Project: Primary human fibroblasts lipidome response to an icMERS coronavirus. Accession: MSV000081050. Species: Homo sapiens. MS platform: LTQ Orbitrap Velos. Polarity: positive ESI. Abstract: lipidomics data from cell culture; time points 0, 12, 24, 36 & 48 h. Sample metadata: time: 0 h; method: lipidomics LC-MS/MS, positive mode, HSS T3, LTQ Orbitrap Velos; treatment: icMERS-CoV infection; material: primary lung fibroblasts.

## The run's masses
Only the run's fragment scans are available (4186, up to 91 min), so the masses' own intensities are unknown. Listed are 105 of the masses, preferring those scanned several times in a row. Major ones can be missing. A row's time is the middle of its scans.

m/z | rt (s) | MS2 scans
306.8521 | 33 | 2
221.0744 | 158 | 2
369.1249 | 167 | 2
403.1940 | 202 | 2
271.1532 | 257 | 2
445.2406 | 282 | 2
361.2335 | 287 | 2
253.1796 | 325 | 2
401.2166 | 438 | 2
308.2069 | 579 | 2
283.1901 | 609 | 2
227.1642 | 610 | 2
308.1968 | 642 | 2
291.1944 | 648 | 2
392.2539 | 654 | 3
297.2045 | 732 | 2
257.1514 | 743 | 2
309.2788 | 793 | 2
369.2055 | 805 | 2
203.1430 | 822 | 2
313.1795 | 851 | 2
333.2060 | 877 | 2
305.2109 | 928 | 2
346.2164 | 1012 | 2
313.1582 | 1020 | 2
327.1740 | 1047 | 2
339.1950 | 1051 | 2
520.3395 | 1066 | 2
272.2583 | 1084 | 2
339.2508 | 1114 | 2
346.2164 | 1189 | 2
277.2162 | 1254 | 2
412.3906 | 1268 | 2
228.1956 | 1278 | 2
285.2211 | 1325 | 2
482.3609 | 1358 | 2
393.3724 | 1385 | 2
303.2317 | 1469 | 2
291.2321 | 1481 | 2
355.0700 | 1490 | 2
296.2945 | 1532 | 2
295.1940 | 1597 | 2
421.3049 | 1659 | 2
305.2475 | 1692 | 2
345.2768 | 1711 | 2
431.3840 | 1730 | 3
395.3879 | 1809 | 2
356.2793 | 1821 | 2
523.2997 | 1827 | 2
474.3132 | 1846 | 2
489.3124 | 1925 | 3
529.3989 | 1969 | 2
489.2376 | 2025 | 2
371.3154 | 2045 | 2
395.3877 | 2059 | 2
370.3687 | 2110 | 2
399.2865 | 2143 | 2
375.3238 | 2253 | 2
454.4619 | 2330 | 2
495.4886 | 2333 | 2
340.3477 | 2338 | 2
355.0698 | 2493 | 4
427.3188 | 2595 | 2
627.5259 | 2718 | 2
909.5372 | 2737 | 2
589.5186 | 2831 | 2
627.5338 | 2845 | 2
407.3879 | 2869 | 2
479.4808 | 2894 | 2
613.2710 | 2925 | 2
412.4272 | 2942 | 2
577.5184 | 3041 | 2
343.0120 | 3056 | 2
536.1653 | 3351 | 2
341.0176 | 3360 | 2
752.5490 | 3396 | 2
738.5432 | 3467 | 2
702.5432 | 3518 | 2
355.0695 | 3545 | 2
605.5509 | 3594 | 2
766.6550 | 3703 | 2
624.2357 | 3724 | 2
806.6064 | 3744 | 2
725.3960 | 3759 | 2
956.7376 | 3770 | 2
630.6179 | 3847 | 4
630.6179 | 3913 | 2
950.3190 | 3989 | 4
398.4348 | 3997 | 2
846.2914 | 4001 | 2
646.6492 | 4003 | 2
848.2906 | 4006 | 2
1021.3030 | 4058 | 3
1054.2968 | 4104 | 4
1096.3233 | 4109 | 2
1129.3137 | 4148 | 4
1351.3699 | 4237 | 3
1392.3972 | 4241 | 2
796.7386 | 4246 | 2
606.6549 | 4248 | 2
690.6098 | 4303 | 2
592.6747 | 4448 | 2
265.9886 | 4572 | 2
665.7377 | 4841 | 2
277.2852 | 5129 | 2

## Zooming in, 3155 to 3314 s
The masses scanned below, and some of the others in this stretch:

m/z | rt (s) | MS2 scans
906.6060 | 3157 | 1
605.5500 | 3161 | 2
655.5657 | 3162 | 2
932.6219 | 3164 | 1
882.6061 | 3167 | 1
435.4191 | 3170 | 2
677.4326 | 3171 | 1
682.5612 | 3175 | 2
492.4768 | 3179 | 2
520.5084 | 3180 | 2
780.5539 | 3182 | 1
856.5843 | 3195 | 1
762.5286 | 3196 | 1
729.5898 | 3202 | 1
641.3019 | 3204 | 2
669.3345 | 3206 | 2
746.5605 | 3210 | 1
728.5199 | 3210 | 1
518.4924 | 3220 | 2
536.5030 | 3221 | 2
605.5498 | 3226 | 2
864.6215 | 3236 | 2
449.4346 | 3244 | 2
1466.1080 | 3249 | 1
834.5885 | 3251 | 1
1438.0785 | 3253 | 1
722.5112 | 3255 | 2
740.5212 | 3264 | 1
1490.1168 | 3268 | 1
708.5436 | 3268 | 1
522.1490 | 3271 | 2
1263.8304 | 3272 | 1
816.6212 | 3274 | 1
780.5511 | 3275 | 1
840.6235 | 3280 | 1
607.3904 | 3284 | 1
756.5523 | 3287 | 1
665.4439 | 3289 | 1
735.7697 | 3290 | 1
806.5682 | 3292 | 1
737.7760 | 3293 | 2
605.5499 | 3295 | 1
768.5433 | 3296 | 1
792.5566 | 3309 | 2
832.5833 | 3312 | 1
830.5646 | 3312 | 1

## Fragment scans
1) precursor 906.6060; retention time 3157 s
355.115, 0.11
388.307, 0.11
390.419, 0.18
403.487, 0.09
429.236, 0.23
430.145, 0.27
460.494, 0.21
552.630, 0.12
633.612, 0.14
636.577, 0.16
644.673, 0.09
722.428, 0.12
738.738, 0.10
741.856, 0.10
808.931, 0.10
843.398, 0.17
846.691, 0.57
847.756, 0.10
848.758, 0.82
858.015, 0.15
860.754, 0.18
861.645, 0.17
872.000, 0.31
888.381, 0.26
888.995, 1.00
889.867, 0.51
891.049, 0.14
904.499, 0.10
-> Tentative composition C47H89NO13P+. Some main peaks are unassigned, so the spectrum may be mixed.

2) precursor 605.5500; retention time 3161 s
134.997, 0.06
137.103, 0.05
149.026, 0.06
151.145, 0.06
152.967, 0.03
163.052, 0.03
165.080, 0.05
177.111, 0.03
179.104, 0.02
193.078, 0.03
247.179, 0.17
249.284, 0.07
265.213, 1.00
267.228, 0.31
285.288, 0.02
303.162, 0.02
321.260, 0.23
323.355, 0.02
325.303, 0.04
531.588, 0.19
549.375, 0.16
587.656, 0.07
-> The ion is C39H73O4+. A better scan would help confirm this.

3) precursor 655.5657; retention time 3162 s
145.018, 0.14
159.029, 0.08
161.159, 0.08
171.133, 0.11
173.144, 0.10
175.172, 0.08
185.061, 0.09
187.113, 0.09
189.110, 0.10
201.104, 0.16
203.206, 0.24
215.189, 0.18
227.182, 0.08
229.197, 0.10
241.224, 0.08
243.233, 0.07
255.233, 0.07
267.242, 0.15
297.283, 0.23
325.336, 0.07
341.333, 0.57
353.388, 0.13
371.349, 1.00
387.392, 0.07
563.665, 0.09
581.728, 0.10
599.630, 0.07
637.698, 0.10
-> The ion is C43H75O4+. A better scan would help confirm this.

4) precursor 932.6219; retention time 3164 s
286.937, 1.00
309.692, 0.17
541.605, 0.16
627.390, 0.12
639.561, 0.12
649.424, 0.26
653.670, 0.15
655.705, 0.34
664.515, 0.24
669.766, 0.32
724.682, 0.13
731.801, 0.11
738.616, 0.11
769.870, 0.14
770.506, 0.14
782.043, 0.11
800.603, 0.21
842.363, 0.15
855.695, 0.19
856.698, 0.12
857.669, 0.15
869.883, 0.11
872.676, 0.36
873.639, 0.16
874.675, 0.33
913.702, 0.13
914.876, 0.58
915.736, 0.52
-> Tentative composition C49H91NO13P+. Some main peaks are unassigned, so the spectrum may be mixed.

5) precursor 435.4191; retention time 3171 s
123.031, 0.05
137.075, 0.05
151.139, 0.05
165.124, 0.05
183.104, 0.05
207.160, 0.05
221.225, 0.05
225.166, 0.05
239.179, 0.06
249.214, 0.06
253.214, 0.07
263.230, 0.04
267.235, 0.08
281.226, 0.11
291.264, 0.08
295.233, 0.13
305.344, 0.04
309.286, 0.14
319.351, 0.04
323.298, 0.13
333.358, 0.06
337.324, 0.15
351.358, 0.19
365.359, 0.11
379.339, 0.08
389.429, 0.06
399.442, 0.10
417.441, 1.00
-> The ion is C29H55O2+. A better scan would help confirm this. Some main peaks are unassigned, so the spectrum may be mixed.

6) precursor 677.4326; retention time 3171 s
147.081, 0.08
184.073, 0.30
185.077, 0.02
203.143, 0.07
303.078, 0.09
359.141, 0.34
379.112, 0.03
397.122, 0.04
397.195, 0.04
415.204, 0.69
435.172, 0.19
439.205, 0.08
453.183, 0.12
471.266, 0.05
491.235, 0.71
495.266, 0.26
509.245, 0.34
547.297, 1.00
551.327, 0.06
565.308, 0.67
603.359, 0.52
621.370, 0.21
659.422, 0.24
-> Tentative composition C42H62O5P+.
Peak assignments:
m/z 659.422 C42H60O4P+ loss of H2O
m/z 621.370 C38H54O5P+ loss of C4H8
m/z 603.359 C38H52O4P+ loss of C4H10O
m/z 565.308 C34H46O5P+ loss of C8H16
m/z 551.327 C34H48O4P+ loss of C8H14O
m/z 547.297 C34H44O4P+ loss of C8H18O
m/z 509.245 C30H38O5P+ loss of C12H24
m/z 495.266 C30H40O4P+ loss of C12H22O
m/z 491.235 C30H36O4P+ loss of C12H26O
m/z 471.266 C28H40O4P+
m/z 453.183 C26H30O5P+
m/z 435.172 C26H28O4P+
m/z 415.204 C24H32O4P+
m/z 359.141 C20H24O4P+
m/z 303.078 C16H16O4P+
m/z 203.143 C14H19O+
m/z 147.081 C10H11O+

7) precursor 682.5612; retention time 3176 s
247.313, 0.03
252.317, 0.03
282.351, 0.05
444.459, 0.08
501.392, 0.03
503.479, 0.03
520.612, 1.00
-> The ion is C40H76NO7+. A better scan would help confirm this. Some main peaks are unassigned, so the spectrum may be mixed.

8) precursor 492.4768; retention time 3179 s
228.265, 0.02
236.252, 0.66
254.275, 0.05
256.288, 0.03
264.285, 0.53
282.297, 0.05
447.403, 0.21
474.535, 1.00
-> The ion is C32H62NO2+. A better scan would help confirm this. Some main peaks are unassigned, so the spectrum may be mixed.

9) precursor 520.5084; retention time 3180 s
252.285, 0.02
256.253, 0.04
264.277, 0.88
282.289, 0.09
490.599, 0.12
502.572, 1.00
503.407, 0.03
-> The ion is C34H66NO2+. A better scan would help confirm this. Some main peaks are unassigned, so the spectrum may be mixed.

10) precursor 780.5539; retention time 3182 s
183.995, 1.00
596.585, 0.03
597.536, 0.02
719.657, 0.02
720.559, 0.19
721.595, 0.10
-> Likely the lipid PC 36:5 (C44H78NO8P, [M+H]+).

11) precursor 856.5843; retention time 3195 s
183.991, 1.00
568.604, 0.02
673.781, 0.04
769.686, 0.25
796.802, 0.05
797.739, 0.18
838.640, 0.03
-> Tentative composition C50H83NO8P+.
Peak assignments:
m/z 183.991 C7H5O4P+•

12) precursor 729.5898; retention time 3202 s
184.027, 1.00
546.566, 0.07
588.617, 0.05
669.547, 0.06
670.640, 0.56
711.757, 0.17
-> Tentative composition C41H82N2O6P+.

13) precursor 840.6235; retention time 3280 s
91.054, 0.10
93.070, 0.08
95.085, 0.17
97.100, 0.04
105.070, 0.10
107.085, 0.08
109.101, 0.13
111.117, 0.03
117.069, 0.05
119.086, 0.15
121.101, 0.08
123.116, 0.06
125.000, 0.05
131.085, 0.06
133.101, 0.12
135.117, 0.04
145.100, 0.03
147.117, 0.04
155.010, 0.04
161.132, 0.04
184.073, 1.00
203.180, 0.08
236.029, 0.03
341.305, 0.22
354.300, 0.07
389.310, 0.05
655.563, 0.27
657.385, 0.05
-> Small ions: 133.101 C10H13+, 131.085 C10H11+, 123.116 C9H15+, 121.101 C9H13+, 119.086 C9H11+, 109.101 C8H13+, 107.085 C8H11+, 105.070 C8H9+, 95.085 C7H11+, 93.070 C7H9+, 91.054 C7H7+.

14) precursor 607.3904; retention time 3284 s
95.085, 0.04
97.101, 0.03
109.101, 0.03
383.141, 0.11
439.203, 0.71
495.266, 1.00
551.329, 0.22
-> Likely formula C38H55O4P ([M+H]+, ion C38H56O4P+). Class: Organic phosphoric acids and derivatives.
Chance of each structure for C38H55O4P [M+H]+:
CC(C)(C)c1ccc(OP(=O)(Oc2ccc(C(C)(C)C)cc2C(C)(C)C)Oc2ccc(C(C)(C)C)cc2C(C)(C)C)cc1 (in silico) 0.16
(2-tert-butylphenyl) bis(2,4-ditert-butylphenyl) phosphate, CC(C)(C)c1ccc(OP(=O)(Oc2ccccc2C(C)(C)C)Oc2ccc(C(C)(C)C)cc2C(C)(C)C)c(C(C)(C)C)c1 0.04
none of these 0.80
Peak assignments:
m/z 551.329 C34H48O4P+ loss of C4H8
m/z 495.266 C30H40O4P+ loss of C8H16
m/z 439.203 C26H32O4P+ loss of C12H24
m/z 383.141 C22H24O4P+
m/z 95.085 C7H11+

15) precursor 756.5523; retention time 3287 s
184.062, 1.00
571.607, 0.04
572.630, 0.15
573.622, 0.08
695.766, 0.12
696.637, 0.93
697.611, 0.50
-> Tentative composition C42H79NO8P+. A better scan would help confirm this. Some main peaks are unassigned, so the spectrum may be mixed.

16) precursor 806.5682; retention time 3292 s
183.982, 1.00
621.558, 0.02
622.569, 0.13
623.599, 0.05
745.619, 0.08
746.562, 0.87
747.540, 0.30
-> Tentative composition C46H81NO8P+. Some main peaks are unassigned, so the spectrum may be mixed.

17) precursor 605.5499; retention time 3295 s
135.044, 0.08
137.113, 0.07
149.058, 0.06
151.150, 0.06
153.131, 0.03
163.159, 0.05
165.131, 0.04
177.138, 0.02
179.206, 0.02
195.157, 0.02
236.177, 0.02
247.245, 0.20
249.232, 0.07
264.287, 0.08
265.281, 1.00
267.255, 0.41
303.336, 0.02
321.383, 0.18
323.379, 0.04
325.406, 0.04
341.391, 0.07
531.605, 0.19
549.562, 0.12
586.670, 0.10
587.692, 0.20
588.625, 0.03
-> Tentative composition C39H73O4+.

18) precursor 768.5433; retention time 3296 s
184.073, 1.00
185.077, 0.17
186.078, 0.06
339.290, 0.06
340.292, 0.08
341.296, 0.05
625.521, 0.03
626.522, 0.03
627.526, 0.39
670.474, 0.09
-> Tentative composition C43H77NO8P+. The selected precursor is its M+2 isotope peak.

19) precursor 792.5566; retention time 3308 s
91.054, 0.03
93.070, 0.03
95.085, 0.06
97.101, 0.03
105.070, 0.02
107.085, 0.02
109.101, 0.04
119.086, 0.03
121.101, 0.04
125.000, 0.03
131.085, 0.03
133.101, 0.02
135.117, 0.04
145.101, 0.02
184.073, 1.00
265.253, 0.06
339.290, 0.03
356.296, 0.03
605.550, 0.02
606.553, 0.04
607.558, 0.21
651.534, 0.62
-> Tentative composition C45H79NO8P+. A better scan would help confirm this.
Peak assignments:
m/z 651.534 C43H71O4+ loss of C2H8NO4P
m/z 265.253 C18H33O+
m/z 184.073 C5H15NO4P+
m/z 109.101 C8H13+
m/z 95.085 C7H11+

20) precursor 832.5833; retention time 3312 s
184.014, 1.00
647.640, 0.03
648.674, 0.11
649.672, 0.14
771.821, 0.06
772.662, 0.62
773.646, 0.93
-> Tentative composition C48H83NO8P+. A better scan would help confirm this. Some main peaks are unassigned, so the spectrum may be mixed.

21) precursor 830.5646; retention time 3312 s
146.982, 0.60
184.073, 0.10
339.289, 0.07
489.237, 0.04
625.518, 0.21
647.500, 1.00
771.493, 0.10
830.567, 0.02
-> Likely formula C46H82NO8P ([M+Na]+, ion C46H82NNaO8P+). Class: Glycerophospholipids.
Peak assignments:
m/z 830.567 C46H82NNaO8P+ precursor
m/z 771.493 C43H73NaO8P+ loss of C3H9N
m/z 339.289 C21H39O3+
m/z 146.982 C2H5NaO4P+

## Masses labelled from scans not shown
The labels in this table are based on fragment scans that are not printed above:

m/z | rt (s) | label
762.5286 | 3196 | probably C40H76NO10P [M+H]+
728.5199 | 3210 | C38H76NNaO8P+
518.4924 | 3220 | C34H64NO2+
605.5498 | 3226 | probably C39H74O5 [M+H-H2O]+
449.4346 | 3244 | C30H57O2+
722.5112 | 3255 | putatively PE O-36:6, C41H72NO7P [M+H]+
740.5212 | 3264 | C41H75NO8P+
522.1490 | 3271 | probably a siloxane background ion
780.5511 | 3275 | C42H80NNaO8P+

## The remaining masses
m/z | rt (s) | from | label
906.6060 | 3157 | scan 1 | tentatively C47H89NO13P+ (the spectrum may be mixed)
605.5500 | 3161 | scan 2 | probably C39H73O4+
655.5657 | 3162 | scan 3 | probably C43H75O4+
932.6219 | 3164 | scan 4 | tentatively C49H91NO13P+ (the spectrum may be mixed)
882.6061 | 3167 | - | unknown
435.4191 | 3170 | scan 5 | probably C29H55O2+ (the spectrum may be mixed)
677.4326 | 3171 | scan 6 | tentatively C42H62O5P+
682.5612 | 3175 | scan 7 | probably C40H76NO7+ (the spectrum may be mixed)
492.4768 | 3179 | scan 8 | probably C32H62NO2+ (the spectrum may be mixed)
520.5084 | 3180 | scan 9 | probably C34H66NO2+ (the spectrum may be mixed)
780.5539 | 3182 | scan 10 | likely PC 36:5, C44H78NO8P [M+H]+
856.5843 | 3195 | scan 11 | tentatively C50H83NO8P+
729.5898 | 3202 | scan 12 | tentatively C41H82N2O6P+
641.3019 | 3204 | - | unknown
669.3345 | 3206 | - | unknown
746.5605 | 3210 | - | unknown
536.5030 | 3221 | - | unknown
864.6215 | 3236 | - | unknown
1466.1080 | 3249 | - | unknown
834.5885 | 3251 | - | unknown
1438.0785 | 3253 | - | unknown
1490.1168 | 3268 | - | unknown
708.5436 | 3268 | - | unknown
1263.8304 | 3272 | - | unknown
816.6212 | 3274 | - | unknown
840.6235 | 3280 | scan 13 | unknown
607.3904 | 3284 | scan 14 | probably C38H55O4P [M+H]+
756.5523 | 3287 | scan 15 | tentatively C42H79NO8P+ (the spectrum may be mixed)
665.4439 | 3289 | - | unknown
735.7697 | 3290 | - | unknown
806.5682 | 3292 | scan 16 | tentatively C46H81NO8P+ (the spectrum may be mixed)
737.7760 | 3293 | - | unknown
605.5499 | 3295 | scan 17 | tentatively C39H73O4+
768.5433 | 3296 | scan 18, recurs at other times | perhaps an isotope peak of C43H77NO8P+ (perhaps background, or a peak's tail)
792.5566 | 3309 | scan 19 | tentatively C45H79NO8P+
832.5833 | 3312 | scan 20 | tentatively C48H83NO8P+ (the spectrum may be mixed)
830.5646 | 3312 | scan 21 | probably C46H82NO8P [M+Na]+